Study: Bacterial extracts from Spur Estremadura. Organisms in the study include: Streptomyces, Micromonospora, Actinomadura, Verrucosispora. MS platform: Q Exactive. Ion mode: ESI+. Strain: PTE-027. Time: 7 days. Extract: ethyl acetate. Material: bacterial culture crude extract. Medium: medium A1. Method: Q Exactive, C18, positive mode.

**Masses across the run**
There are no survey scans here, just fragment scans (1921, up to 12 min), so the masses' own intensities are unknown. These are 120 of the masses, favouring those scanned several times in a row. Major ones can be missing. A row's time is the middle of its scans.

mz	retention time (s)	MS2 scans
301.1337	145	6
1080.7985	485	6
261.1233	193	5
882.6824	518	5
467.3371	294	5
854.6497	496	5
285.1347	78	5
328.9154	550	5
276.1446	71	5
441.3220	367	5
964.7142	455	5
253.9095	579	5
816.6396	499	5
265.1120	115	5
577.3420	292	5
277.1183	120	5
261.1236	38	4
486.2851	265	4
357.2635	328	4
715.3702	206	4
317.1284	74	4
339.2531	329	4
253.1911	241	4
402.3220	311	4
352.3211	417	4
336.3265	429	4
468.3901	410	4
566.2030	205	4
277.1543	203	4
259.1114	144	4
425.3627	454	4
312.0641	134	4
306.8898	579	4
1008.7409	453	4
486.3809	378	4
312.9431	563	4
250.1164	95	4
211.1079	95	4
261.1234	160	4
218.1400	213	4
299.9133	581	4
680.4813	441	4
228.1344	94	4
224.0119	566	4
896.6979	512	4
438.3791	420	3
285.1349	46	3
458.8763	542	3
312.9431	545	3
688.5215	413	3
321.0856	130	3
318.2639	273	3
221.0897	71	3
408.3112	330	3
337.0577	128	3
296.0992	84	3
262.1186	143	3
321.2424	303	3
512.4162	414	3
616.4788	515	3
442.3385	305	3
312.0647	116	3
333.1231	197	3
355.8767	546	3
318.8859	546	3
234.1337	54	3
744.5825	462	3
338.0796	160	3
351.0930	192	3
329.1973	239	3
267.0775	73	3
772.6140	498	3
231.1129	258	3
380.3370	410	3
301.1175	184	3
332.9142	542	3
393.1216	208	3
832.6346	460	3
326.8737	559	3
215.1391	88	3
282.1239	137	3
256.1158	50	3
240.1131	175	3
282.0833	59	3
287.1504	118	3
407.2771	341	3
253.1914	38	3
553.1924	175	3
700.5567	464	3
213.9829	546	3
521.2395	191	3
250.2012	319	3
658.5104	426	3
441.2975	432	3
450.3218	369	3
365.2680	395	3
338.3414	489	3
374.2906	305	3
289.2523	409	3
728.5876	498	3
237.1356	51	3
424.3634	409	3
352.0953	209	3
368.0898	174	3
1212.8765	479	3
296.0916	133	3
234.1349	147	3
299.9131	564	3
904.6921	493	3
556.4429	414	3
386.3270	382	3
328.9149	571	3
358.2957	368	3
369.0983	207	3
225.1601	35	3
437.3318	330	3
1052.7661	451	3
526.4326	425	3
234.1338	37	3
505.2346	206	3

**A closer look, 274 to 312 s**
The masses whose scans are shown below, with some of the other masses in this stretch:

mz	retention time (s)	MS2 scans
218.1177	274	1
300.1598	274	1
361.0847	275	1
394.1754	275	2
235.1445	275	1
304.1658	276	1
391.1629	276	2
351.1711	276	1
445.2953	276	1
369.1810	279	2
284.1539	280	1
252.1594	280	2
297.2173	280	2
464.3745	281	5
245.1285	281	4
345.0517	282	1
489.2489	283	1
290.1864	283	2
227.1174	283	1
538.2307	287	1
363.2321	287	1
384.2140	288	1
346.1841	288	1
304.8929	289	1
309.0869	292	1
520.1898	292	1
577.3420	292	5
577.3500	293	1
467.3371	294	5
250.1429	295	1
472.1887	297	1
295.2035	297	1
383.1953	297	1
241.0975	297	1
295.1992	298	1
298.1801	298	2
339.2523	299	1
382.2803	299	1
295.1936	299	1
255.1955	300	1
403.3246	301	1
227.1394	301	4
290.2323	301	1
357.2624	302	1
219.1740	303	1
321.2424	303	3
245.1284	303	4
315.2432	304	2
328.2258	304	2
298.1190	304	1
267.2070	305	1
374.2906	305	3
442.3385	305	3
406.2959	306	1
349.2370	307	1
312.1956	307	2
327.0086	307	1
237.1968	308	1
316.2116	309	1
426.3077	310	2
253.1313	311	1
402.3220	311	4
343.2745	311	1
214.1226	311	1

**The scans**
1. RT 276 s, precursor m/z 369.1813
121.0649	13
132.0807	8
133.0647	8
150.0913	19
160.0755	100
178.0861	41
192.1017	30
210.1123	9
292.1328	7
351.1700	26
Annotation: C21H25N2O4+; most likely C21H24N2O4 as [M+H]+. No structure assigned. (p = 0.97)

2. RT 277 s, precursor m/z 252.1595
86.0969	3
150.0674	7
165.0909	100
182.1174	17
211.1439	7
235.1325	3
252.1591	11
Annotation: Fragments: 182.1174 C10H16NO2+, 165.0909 C10H13O2+. Composition C14H22NO3+; not identified further. (p = 1.00) Class: Benzene and substituted derivatives.

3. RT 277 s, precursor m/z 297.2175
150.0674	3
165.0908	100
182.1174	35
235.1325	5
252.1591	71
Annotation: Peaks explained: 252.1591 C14H22NO3+, 182.1174 C10H16NO2+, 165.0908 C10H13O2+. Tentatively N-[2-(3,4-dimethoxyphenyl)ethyl]hexanamide, CCCCCC(=O)NCCc1ccc(OC)c(OC)c1 or a related isomer (C16H25NO3, [M+NH4]+). (p = 0.51). Class: Benzene and substituted derivatives.
Ranked candidates for C16H25NO3 [M+NH4]+:
- 0.41 N-[2-(3,4-dimethoxyphenyl)ethyl]hexanamide, CCCCCC(=O)NCCc1ccc(OC)c(OC)c1
- 0.05 N-[2-(3,4-dimethoxyphenyl)ethyl]-4-methylpentanamide, COc1ccc(CCNC(=O)CCC(C)C)cc1OC
- 0.54 something else

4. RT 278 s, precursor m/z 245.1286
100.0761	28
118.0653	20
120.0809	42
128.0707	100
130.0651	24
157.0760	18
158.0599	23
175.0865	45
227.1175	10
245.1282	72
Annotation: Composition C14H17N2O2+; not identified further. (p = 1.00)

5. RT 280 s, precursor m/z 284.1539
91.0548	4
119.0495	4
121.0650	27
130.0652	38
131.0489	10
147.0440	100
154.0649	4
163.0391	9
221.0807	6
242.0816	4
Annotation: Small ions: 121.0650 C8H9O+.

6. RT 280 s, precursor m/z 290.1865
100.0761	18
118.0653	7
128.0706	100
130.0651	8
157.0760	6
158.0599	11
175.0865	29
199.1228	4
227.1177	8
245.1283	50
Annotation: Fragment formulas: 245.1283 C14H17N2O2+, 175.0865 C10H11N2O+, 158.0599 C10H8NO+, 130.0651 C9H8N+, 128.0706 C6H10NO2+, 100.0761 C5H10NO+. Ion formula probably C16H24N3O2+. (p = 0.76)

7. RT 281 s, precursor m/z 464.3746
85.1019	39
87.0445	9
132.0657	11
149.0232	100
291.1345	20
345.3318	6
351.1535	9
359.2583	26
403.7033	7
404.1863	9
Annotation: Composition C28H50NO4+; not identified further. (p = 0.94). Class: Benzene and substituted derivatives.
Ranked candidates for C28H46O4 [M+NH4]+:
- 0.14 Didecyl phthalate, CCCCCCCCCCOC(=O)c1ccccc1C(=O)OCCCCCCCCCC
- 0.86 something else

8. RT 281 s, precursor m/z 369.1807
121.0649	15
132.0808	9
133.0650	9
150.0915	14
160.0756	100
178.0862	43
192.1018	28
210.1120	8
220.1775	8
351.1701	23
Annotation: Peaks explained: 192.1018 C11H14NO2+, 178.0862 C10H12NO2+, 160.0756 C10H10NO+. C21H25N2O4+; most likely C21H24N2O4 as [M+H]+. No structure assigned. (p = 0.96)

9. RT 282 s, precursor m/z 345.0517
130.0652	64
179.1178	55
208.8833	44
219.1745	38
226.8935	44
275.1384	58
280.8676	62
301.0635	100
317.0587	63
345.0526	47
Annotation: Small ions: 130.0652 C9H8N+. Often a marker: 130.0652 (indole methylene); isomers are possible.

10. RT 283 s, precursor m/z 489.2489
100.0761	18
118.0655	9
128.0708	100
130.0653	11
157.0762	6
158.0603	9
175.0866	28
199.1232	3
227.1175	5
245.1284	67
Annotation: The ion at 245.1284 would be the monomer if this is a proton-bound dimer. Small ions: 157.0762 C10H9N2+, 130.0653 C9H8N+, 128.0708 C6H10NO2+, 118.0655 C8H8N+, 100.0761 C5H10NO+.

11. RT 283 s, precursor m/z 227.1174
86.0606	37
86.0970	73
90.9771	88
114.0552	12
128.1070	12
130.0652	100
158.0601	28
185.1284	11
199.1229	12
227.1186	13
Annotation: Ion formula probably C14H15N2O+.

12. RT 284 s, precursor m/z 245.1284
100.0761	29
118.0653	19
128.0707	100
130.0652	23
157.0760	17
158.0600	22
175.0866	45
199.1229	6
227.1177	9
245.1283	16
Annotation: Composition C14H17N2O2+; not identified further. (p = 1.00)

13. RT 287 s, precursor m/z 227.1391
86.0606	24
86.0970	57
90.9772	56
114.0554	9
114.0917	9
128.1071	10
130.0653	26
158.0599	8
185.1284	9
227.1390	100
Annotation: Tentatively cyclo(L-Leu-L-4-Hyp), CC(C)CC1NC(=O)C2CC(O)CN2C1=O or a related isomer (C11H18N2O3, [M+H]+). (p = 0.54). Class: Carboxylic acids and derivatives.
Ranked candidates for C11H18N2O3 [M+H]+:
- 0.09 cyclo(L-Leu-L-4-Hyp), CC(C)CC1NC(=O)C2CC(O)CN2C1=O
- 0.03 CCC(C)C1NC(=O)C2CC(O)CN2C1=O
- 0.88 something else

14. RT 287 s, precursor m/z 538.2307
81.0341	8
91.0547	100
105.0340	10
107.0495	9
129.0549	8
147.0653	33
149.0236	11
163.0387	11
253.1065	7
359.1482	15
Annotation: Formula candidates: C26H36NO11+ 0.18. Small ions: 129.0549 C6H9O3+, 107.0495 C7H7O+, 91.0547 C7H7+, 81.0341 C5H5O+. Often a marker: 91.0547 (benzyl or tropylium); isomers are possible.

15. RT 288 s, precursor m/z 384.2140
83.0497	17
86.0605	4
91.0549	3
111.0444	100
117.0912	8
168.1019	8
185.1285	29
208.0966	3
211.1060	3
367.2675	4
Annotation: Formula candidates: C18H30N3O6+ 0.08. Small ions: 117.0912 C6H13O2+, 111.0444 C6H7O2+, 83.0497 C5H7O+.

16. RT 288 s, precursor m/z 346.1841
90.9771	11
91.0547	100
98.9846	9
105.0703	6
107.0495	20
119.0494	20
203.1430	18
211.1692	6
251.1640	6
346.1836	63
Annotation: Formula candidates: C20H28NO2S+ 0.11. Small ions: 107.0495 C7H7O+, 105.0703 C8H9+, 91.0547 C7H7+. Often a marker: 91.0547 (benzyl or tropylium); isomers are possible.

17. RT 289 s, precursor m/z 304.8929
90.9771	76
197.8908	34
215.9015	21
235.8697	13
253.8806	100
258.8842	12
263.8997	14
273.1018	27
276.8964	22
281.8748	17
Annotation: Likely inorganic or metal-containing ion. (p = 0.80)

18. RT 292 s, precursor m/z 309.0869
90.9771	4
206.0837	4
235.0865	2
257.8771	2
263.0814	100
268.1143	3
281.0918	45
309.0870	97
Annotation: Likely Flazin, O=C(O)c1cc2c([nH]c3ccccc32)c(-c2ccc(CO)o2)n1 (C17H12N2O4, [M+H]+). (p = 0.76).
Ranked candidates for C17H12N2O4 [M+H]+:
- 0.76 Flazin, O=C(O)c1cc2c([nH]c3ccccc32)c(-c2ccc(CO)o2)n1
- 0.24 something else

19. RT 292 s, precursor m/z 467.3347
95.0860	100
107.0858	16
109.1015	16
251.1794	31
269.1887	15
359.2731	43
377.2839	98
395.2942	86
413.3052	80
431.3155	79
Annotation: C27H47O6+; most likely C27H46O6 as [M+H]+. No structure assigned. (p = 0.80) Class: Steroids and steroid derivatives.

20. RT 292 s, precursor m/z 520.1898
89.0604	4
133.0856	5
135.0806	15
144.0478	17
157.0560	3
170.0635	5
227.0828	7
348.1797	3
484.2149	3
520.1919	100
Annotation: Neutral losses: HCl to 484.2149. Small ions: 135.0806 C9H11O+, 89.0604 C4H9O2+. Often a marker: 89.0604 (polyethylene glycol unit); isomers are possible.

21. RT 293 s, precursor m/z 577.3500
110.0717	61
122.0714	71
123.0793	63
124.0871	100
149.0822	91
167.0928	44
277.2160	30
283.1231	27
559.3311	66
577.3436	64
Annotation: Small ions: 149.0822 C7H9N4+.

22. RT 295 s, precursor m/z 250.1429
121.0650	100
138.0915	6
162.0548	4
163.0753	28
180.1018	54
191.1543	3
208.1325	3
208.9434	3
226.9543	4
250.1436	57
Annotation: Composition C14H20NO3+; not identified further. (p = 0.99)

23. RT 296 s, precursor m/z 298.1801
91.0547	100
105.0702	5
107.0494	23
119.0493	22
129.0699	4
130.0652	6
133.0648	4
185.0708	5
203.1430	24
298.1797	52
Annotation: Composition C19H24NO2+; not identified further. (p = 0.98)

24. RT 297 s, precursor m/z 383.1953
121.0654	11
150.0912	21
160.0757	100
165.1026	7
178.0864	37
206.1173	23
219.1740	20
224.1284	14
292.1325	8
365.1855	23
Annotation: Peaks explained: 365.1855 C22H25N2O3+, 178.0864 C10H12NO2+, 160.0757 C10H10NO+. C22H27N2O4+; most likely C22H26N2O4 as [M+H]+. No structure assigned. (p = 0.94)

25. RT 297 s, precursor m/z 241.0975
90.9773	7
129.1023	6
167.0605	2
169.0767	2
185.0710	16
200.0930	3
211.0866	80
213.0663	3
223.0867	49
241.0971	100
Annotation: C14H13N2O2+; most likely C14H12N2O2 as [M+H]+. No structure assigned. (p = 0.99).
Ranked candidates for C14H12N2O2 [M+H]+:
- 0.21 3-hydroxy-1-(9H-pyrido[3,4-b]indol-1-yl)propan-1-one, O=C(CCO)c1nccc2c1[nH]c1ccccc12 (in silico)
- 0.79 something else

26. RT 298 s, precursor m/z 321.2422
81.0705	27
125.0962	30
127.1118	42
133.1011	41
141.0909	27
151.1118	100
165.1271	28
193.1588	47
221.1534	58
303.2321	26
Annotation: Fragment formulas: 221.1534 C14H21O2+, 193.1588 C13H21O+, 151.1118 C10H15O+, 127.1118 C8H15O+. Composition C20H33O3+; not identified further. (p = 1.00)

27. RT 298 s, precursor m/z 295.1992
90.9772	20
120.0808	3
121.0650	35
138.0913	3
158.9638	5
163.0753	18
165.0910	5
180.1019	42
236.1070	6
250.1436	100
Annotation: Composition C14H28N2NaO3+; not identified further. Another ion of the same compound would help confirm this.

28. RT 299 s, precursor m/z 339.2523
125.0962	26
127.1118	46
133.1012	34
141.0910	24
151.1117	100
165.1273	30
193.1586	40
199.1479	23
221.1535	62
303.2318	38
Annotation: Fragments: 221.1535 C14H21O2+, 151.1117 C10H15O+, 127.1118 C8H15O+. Composition C20H35O4+; not identified further. (p = 1.00)

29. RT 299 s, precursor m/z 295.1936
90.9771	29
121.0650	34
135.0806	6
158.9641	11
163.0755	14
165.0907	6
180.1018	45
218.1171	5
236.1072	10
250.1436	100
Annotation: No confident match or formula.

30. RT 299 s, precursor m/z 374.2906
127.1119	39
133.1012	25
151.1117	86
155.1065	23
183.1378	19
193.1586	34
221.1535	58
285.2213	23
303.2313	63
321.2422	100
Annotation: Fragment formulas: 321.2422 C20H33O3+, 151.1117 C10H15O+. C20H40NO5+; most likely C20H36O5 as [M+NH4]+. No structure assigned. (p = 0.91)

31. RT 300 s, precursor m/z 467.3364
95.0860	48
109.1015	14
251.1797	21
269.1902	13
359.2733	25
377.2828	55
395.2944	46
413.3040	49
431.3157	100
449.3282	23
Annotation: Composition C27H47O6+; not identified further. (p = 1.00) Class: Steroids and steroid derivatives.

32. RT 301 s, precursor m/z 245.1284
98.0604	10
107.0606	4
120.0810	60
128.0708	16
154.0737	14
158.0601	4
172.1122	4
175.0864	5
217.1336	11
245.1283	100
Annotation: Composition C14H17N2O2+; not identified further. (p = 1.00)

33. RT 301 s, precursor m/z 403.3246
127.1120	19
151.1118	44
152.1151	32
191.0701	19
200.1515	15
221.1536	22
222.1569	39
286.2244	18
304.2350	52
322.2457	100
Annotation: Ion formula probably C22H44NO5+. The selected precursor is its M+1 isotope peak.

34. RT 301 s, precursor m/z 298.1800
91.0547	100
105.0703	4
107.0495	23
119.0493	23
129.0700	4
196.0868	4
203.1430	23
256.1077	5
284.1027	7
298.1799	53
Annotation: Composition C19H24NO2+; not identified further. (p = 0.98)

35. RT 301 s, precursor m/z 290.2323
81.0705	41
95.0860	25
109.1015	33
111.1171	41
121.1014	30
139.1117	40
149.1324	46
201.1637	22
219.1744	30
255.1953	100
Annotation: Assigned ions: 255.1953 C15H27O3+, 149.1324 C11H17+. Composition C15H32NO4+; not identified further. (p = 1.00)

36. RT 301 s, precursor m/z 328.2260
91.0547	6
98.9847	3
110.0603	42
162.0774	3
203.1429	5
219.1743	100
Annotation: Ion formula probably C21H30NO2+. (p = 0.77).
Ranked candidates for C21H29NO2 [M+H]+:
- 0.08 Norelgestromin, C#CC1(O)CCC2C3CCC4=CC(=NO)CCC4C3CCC21CC
- 0.05 2,6-ditert-butyl-4-[(4-hydroxyanilino)methyl]phenol, CC(C)(C)c1cc(CNc2ccc(O)cc2)cc(C(C)(C)C)c1O
- 0.87 something else

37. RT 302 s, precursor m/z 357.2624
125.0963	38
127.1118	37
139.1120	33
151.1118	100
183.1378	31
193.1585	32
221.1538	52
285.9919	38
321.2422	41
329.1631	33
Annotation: Fragment formulas: 321.2422 C20H33O3+, 151.1118 C10H15O+, 127.1118 C8H15O+, 125.0963 C8H13O+. C20H37O5+; most likely C20H36O5 as [M+H]+. No structure assigned. (p = 0.85).
Ranked candidates for C20H36O5 [M+H]+:
- 0.08 Lagochilin, CC1CCC2C(C)(CO)C(O)CCC2(C)C12CCC(CO)(CCO)O2
- 0.04 CC(C)(O)C1CCC(C)(C2CCC(C3(C)CCC(C(C)(C)O)O3)O2)O1
- 0.88 something else

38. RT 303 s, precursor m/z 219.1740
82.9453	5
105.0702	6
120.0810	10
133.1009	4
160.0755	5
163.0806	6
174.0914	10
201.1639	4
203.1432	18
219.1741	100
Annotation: Neutral losses: H2O to 201.1639. Small ions: 133.1009 C10H13+, 105.0702 C8H9+.

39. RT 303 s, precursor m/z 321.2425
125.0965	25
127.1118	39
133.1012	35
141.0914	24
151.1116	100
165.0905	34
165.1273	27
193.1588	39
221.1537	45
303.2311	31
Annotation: Elutes with scan 30, and the two masses fit one molecule, C20H36O5, as [M+NH4]+ there and [M+H-2H2O]+ here. That would make the ion C20H33O3+.

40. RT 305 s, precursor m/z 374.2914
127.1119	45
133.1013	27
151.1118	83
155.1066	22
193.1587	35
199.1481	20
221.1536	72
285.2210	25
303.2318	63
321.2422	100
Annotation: C20H40NO5+; most likely C20H36O5 as [M+NH4]+. No structure assigned. (p = 0.91) Class: Prenol lipids.

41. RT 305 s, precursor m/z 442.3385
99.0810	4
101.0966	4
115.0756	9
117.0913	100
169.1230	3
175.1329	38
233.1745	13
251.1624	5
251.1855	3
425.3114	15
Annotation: Likely PPG (7), CC(O)COC(C)COC(C)COC(C)COC(C)COC(C)COC(C)CO (C21H44O8, [M+NH4]+). (p = 0.76).
Ranked candidates for C21H44O8 [M+NH4]+:
- 0.76 PPG (7), CC(O)COC(C)COC(C)COC(C)COC(C)COC(C)COC(C)CO
- 0.04 CC(O)COCC(C)OCC(C)OCC(C)OCC(C)OCC(C)OCC(C)O
- 0.20 something else

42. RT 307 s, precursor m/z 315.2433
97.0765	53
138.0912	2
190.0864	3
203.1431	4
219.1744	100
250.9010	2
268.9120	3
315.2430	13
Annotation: Ion formula probably C20H31N2O+. (p = 0.82) Class: Benzene and substituted derivatives.

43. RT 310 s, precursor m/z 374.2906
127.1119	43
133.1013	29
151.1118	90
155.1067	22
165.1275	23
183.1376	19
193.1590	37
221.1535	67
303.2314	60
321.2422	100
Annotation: C20H40NO5+; most likely C20H36O5 as [M+NH4]+. No structure assigned. (p = 0.91) Class: Prenol lipids.

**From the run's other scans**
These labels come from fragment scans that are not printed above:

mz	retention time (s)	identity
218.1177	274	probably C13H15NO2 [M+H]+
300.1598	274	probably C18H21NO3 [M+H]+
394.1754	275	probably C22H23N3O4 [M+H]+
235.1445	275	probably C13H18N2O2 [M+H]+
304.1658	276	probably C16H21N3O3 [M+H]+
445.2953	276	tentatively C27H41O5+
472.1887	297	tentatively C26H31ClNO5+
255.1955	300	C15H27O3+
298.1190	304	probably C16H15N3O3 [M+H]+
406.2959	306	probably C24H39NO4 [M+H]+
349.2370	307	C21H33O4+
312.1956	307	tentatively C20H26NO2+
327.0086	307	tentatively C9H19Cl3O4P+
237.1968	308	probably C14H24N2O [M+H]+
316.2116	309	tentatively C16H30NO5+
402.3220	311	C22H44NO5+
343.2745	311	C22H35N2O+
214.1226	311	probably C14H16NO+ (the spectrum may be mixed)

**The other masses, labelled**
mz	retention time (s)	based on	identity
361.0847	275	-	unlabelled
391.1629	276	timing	probably [M+Na]+ of the molecule that gives 369.1810 (C21H24N2O4)
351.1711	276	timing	probably [M+H-H2O]+ of the molecule that gives 369.1810 (C21H24N2O4)
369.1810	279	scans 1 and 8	probably C21H24N2O4 [M+H]+
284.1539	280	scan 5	unlabelled
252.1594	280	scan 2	C14H22NO3+
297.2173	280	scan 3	tentatively N-[2-(3,4-dimethoxyphenyl)ethyl]hexanamide or an isomer, C16H25NO3 [M+NH4]+
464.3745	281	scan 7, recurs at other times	C28H50NO4+ (perhaps background, or a peak's tail)
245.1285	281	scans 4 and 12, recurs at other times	C14H17N2O2+ (perhaps background, or a peak's tail)
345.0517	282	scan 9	unlabelled
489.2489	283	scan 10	unlabelled
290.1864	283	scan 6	tentatively C16H24N3O2+
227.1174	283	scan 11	tentatively C14H15N2O+
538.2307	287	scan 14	unlabelled
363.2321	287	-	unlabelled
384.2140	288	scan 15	unlabelled
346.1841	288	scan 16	unlabelled
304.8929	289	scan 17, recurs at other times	probably an inorganic or metal-containing ion (perhaps background, or a peak's tail)
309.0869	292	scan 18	likely Flazin, C17H12N2O4 [M+H]+
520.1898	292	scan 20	unlabelled
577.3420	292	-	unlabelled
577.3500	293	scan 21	unlabelled
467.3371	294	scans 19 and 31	probably C27H46O6 [M+H]+
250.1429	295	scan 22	C14H20NO3+
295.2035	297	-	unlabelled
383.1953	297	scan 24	probably C22H26N2O4 [M+H]+
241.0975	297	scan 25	probably C14H12N2O2 [M+H]+
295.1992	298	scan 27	probably C14H28N2NaO3+
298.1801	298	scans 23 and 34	C19H24NO2+
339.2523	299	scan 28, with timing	probably [M+H-H2O]+ of the molecule that gives 357.2624 (C20H36O5)
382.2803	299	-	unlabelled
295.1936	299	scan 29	unlabelled
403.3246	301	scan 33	perhaps an isotope peak of C22H44NO5+
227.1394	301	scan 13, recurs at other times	tentatively cyclo(L-Leu-L-4-Hyp) or an isomer, C11H18N2O3 [M+H]+ (perhaps background, or a peak's tail)
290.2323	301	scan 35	C15H32NO4+
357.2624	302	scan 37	probably C20H36O5 [M+H]+
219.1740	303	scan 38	unlabelled
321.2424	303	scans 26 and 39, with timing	probably [M+H-2H2O]+ of the molecule that gives 357.2624 (C20H36O5)
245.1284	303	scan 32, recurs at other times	C14H17N2O2+ (perhaps background, or a peak's tail)
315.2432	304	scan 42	tentatively C20H31N2O+
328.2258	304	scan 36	tentatively C21H30NO2+
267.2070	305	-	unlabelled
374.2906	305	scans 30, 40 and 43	probably C20H36O5 [M+NH4]+
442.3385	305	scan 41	likely PPG (7), C21H44O8 [M+NH4]+, usually a lab contaminant
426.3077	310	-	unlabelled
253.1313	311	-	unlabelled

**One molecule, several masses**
- At 279 s, 3 masses probably come from one molecule, C21H24N2O4: 369.1810 [M+H]+, 391.1629 [M+Na]+ and 351.1711 [M+H-H2O]+.
- At 302 s, 3 masses probably come from one molecule, C20H36O5: 357.2624 [M+H]+, 339.2523 [M+H-H2O]+ and 321.2424 [M+H-2H2O]+.